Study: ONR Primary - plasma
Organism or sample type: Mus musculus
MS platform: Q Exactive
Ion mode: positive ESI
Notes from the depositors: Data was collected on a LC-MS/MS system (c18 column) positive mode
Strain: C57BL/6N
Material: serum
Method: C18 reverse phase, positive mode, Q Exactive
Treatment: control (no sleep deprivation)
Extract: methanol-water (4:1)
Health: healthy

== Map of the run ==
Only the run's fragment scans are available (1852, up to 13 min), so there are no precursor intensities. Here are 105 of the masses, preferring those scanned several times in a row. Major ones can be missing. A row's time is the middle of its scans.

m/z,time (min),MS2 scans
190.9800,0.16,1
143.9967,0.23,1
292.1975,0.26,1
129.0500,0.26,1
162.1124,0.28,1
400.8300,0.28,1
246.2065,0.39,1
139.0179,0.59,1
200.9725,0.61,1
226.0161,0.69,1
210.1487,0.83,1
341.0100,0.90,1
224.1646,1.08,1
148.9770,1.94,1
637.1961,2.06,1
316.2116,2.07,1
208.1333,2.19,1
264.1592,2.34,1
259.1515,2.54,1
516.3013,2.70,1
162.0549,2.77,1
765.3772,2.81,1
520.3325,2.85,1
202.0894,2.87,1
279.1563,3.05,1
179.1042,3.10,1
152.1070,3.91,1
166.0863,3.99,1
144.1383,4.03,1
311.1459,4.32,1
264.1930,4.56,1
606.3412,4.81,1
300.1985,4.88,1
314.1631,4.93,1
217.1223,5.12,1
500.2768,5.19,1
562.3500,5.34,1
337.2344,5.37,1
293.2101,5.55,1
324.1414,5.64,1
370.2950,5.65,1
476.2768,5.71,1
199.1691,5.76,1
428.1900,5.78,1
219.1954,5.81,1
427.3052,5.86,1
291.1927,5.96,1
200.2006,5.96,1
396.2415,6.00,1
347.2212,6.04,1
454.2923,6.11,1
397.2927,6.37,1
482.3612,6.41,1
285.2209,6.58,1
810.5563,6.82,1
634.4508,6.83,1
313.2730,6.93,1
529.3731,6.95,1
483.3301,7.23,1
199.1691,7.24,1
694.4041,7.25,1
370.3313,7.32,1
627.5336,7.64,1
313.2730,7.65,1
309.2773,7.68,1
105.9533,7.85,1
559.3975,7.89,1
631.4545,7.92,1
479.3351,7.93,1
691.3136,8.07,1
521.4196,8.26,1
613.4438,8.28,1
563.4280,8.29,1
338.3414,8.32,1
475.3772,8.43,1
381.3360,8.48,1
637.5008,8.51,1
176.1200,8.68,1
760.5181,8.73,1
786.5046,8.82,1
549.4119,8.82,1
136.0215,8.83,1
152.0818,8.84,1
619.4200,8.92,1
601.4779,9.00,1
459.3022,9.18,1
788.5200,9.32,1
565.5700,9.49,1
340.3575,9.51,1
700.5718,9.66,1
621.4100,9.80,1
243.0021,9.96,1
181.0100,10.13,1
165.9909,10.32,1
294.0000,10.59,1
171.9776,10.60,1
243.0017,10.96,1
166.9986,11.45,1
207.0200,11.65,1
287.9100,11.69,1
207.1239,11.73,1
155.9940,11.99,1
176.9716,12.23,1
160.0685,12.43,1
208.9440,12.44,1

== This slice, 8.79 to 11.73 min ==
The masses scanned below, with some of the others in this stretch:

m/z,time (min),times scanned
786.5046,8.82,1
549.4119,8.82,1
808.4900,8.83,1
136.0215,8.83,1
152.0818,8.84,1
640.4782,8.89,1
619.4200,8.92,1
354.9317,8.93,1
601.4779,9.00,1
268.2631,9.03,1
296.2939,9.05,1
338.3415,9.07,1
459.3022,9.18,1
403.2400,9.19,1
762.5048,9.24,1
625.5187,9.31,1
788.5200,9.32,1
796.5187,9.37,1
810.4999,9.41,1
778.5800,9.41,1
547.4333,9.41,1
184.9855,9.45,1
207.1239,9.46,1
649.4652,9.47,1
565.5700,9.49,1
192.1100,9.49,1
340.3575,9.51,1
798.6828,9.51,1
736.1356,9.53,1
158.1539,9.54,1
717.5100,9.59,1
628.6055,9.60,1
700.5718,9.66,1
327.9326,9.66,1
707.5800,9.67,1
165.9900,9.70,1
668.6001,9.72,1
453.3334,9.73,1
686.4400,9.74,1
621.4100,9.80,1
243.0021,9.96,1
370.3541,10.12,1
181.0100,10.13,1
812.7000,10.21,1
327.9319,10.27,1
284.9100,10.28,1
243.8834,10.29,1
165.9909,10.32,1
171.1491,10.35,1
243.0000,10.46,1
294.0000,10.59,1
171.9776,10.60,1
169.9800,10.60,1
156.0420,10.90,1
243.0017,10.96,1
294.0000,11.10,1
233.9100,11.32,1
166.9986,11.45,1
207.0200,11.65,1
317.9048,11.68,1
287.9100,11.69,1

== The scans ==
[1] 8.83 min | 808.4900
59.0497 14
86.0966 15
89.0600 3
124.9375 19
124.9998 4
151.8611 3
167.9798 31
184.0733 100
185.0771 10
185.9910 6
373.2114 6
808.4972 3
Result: Small ions: 86.0966 C5H12N+, 59.0497 C3H7O+.

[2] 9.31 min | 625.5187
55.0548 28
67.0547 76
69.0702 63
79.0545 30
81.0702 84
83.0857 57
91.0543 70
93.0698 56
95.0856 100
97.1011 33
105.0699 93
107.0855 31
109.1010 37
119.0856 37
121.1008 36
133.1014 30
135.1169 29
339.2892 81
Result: Ion formula probably C41H69O4+.
Assigned peaks:
  m/z 339.2892 C21H39O3+
  m/z 135.1169 C10H15+
  m/z 133.1014 C10H13+
  m/z 121.1008 C9H13+
  m/z 119.0856 C9H11+
  m/z 109.1010 C8H13+
  m/z 107.0855 C8H11+
  m/z 105.0699 C8H9+
  m/z 97.1011 C7H13+
  m/z 95.0856 C7H11+
  m/z 93.0698 C7H9+
  m/z 91.0543 C7H7+
  m/z 83.0857 C6H11+
  m/z 81.0702 C6H9+
  m/z 79.0545 C6H7+
  m/z 69.0702 C5H9+
  m/z 67.0547 C5H7+
  m/z 55.0548 C4H7+

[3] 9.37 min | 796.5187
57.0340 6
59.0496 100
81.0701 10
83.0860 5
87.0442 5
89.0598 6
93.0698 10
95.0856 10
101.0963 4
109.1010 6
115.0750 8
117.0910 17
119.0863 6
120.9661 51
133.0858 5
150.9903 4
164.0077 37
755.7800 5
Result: Small ions: 133.0858 C6H13O3+, 117.0910 C6H13O2+, 115.0750 C6H11O2+, 109.1010 C8H13+, 95.0856 C7H11+, 93.0698 C7H9+, 89.0598 C4H9O2+, 81.0701 C6H9+, 59.0496 C3H7O+, 57.0340 C3H5O+.

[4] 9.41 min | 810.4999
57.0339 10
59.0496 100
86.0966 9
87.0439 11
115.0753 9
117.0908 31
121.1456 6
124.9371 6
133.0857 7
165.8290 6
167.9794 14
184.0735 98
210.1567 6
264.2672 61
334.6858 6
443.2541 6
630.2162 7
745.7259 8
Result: Small ions: 133.0857 C6H13O3+, 117.0908 C6H13O2+, 115.0753 C6H11O2+, 87.0439 C4H7O2+, 86.0966 C5H12N+, 59.0496 C3H7O+, 57.0339 C3H5O+.

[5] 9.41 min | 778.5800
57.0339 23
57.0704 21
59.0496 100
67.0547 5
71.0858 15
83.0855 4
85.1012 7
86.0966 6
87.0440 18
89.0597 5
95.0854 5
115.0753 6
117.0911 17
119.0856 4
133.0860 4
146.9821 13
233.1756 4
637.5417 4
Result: Small ions: 117.0911 C6H13O2+, 115.0753 C6H11O2+, 87.0440 C4H7O2+, 86.0966 C5H12N+, 85.1012 C6H13+, 71.0858 C5H11+, 59.0496 C3H7O+, 57.0704 C4H9+, 57.0339 C3H5O+.

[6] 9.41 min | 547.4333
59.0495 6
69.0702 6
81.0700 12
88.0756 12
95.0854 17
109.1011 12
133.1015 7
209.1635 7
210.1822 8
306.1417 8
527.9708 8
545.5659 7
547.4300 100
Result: Ion formula probably C32H60NaO5+.
Assigned peaks:
  m/z 547.4300 C32H60NaO5+ (precursor)
  m/z 133.1015 C10H13+
  m/z 109.1011 C8H13+
  m/z 95.0854 C7H11+
  m/z 81.0700 C6H9+
  m/z 69.0702 C5H9+
  m/z 59.0495 C3H7O+

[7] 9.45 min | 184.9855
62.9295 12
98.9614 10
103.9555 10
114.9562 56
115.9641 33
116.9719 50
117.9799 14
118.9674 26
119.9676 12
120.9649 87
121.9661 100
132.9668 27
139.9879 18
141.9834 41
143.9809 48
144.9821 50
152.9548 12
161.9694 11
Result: Likely inorganic or metal-containing ion.

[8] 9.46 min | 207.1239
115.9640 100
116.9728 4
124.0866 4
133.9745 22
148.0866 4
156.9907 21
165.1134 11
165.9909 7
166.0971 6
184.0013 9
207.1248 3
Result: The ion is C10H15N4O+. This ion alone may not settle the call. Some main peaks are unassigned, so the spectrum may be mixed.

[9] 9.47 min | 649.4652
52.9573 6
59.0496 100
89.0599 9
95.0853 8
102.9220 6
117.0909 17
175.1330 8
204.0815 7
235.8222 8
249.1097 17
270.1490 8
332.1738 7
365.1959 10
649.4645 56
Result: Small ions: 117.0909 C6H13O2+, 95.0853 C7H11+, 89.0599 C4H9O2+, 59.0496 C3H7O+.

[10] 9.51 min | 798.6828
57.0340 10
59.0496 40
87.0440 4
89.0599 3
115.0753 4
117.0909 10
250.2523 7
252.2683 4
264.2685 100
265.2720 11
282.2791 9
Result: Fragments are those of a hexosylceramide. Mass fits HexCer 18:1;O2/23:0, C47H91NO8, as [M+H]+. Double-bond positions are not determined.
Assigned peaks:
  m/z 282.2791 C18H36NO+
  m/z 264.2685 C18H34N+
  m/z 252.2683 C17H34N+
  m/z 250.2523 C17H32N+
  m/z 117.0909 C6H13O2+
  m/z 59.0496 C3H7O+
  m/z 57.0340 C3H5O+

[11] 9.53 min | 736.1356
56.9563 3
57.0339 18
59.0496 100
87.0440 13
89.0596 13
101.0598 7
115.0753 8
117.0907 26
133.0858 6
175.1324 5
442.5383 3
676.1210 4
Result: Tentative formulas, best first: C31H30NO20+, score 0.73. Assuming C31H30NO20+: fragments: 175.1324 C9H19O3+, 133.0858 C6H13O3+, 117.0907 C6H13O2+, 115.0753 C6H11O2+, 101.0598 C5H9O2+, 89.0596 C4H9O2+, 87.0440 C4H7O2+, 59.0496 C3H7O+, 57.0339 C3H5O+.

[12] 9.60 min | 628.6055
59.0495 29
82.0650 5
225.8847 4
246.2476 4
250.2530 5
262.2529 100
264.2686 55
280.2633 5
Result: Tentatively the lipid Cer 42:3;O2 (C42H79NO3, [M+H-H2O]+).
Assigned peaks:
  m/z 280.2633 C18H34NO+
  m/z 264.2686 C18H34N+
  m/z 262.2529 C18H32N+
  m/z 250.2530 C17H32N+
  m/z 82.0650 C5H8N+
  m/z 59.0495 C3H7O+

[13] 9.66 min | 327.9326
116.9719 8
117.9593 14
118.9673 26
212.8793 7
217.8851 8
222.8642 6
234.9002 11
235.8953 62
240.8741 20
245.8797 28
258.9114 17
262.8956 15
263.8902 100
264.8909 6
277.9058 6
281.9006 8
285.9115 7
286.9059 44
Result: Likely inorganic or metal-containing ion.

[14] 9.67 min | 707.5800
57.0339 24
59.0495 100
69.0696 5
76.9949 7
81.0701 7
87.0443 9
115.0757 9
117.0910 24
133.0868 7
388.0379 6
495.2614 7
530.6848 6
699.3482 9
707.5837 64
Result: Tentative formulas, best first: C43H79O7+, score 0.52. If right, neutral C43H78O7, [M+H]+. Assuming C43H79O7+: peaks explained: 117.0910 C6H13O2+, 115.0757 C6H11O2+, 87.0443 C4H7O2+, 81.0701 C6H9+, 69.0696 C5H9+, 59.0495 C3H7O+, 57.0339 C3H5O+.

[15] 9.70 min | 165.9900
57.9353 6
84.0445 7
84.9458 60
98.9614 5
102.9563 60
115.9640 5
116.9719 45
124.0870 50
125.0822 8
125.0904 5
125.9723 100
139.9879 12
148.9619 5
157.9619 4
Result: Likely inorganic or metal-containing ion.

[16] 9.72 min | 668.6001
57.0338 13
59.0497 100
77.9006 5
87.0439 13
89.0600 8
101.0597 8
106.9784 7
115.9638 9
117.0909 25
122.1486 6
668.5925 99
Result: Small ions: 117.0909 C6H13O2+, 101.0597 C5H9O2+, 89.0600 C4H9O2+, 87.0439 C4H7O2+, 59.0497 C3H7O+, 57.0338 C3H5O+. Tentative formulas, best first: C41H82NO3S+, score 0.26.

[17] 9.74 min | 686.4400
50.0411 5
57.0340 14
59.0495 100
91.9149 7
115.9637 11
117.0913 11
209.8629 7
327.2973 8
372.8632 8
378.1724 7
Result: Small ions: 117.0913 C6H13O2+, 59.0495 C3H7O+, 57.0340 C3H5O+.

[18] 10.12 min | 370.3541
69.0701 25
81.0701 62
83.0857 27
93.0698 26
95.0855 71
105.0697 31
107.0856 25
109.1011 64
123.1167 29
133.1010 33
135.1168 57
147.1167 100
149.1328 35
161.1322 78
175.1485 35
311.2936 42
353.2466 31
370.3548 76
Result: The ion is C27H45+. Likely class: Steroids and steroid derivatives. The selected precursor is its M+1 isotope peak.

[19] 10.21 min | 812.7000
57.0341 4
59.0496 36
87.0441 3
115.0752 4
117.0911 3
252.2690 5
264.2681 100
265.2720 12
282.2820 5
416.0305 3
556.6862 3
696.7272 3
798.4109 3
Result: [M+H]+ of HexCer 18:1;O2/24:0, C48H93NO8 (rule-based lipid annotation). Double-bond positions are not determined.
Assigned peaks:
  m/z 264.2681 C18H34N+
  m/z 252.2690 C17H34N+
  m/z 115.0752 C6H11O2+
  m/z 59.0496 C3H7O+
  m/z 57.0341 C3H5O+

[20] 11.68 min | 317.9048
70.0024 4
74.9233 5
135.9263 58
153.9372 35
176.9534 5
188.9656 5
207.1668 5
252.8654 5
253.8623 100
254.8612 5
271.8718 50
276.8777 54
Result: Likely inorganic or metal-containing ion.

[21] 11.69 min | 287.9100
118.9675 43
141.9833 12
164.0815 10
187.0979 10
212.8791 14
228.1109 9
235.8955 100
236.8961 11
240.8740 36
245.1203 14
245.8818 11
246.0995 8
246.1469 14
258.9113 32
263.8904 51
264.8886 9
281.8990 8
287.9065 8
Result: Likely inorganic or metal-containing ion.

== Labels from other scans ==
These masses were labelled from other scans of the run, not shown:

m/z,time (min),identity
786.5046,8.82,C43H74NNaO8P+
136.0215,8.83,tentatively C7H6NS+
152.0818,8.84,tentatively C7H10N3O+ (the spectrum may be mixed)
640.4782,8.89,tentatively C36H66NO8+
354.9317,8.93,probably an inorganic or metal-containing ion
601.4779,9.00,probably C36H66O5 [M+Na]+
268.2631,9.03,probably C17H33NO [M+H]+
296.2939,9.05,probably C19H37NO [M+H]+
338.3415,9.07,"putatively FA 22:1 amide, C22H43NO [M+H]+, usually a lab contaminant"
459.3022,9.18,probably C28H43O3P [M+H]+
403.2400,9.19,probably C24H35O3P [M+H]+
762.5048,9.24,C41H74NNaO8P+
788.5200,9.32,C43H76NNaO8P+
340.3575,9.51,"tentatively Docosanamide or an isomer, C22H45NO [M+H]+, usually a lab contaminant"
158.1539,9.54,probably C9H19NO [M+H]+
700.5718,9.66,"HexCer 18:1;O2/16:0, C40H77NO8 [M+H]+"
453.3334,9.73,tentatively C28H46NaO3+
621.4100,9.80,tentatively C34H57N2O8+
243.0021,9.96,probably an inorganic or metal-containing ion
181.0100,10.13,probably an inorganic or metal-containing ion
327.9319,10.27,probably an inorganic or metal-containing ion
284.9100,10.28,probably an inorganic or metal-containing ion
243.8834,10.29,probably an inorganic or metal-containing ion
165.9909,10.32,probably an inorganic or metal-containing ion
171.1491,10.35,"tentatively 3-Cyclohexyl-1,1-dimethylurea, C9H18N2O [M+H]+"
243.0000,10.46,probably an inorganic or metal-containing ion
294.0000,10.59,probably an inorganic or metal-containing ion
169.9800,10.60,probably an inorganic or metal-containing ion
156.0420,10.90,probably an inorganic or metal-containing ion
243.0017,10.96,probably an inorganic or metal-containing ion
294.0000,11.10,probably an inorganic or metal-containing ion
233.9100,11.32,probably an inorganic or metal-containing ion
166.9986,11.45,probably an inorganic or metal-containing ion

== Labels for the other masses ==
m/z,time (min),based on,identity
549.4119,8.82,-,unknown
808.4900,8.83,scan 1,unknown
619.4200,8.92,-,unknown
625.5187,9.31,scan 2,tentatively C41H69O4+
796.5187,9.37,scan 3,unknown
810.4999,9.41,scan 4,unknown
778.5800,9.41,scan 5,unknown
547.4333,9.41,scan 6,tentatively C32H60NaO5+
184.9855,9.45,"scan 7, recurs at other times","probably an inorganic or metal-containing ion (perhaps background, or a peak's tail)"
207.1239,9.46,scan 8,probably C10H15N4O+ (the spectrum may be mixed)
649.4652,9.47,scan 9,unknown
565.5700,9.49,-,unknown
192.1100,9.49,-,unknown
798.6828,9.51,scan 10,"HexCer 18:1;O2/23:0, C47H91NO8 [M+H]+"
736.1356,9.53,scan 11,unknown
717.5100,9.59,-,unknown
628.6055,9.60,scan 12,"tentatively Cer 42:3;O2, C42H79NO3 [M+H-H2O]+"
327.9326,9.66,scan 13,probably an inorganic or metal-containing ion
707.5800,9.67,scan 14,unknown
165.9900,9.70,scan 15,probably an inorganic or metal-containing ion
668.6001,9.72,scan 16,unknown
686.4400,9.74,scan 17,unknown
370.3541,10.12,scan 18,perhaps an isotope peak of C27H45+
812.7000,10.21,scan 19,"HexCer 18:1;O2/24:0, C48H93NO8 [M+H]+"
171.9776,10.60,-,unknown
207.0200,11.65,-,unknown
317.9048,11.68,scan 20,probably an inorganic or metal-containing ion
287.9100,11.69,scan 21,probably an inorganic or metal-containing ion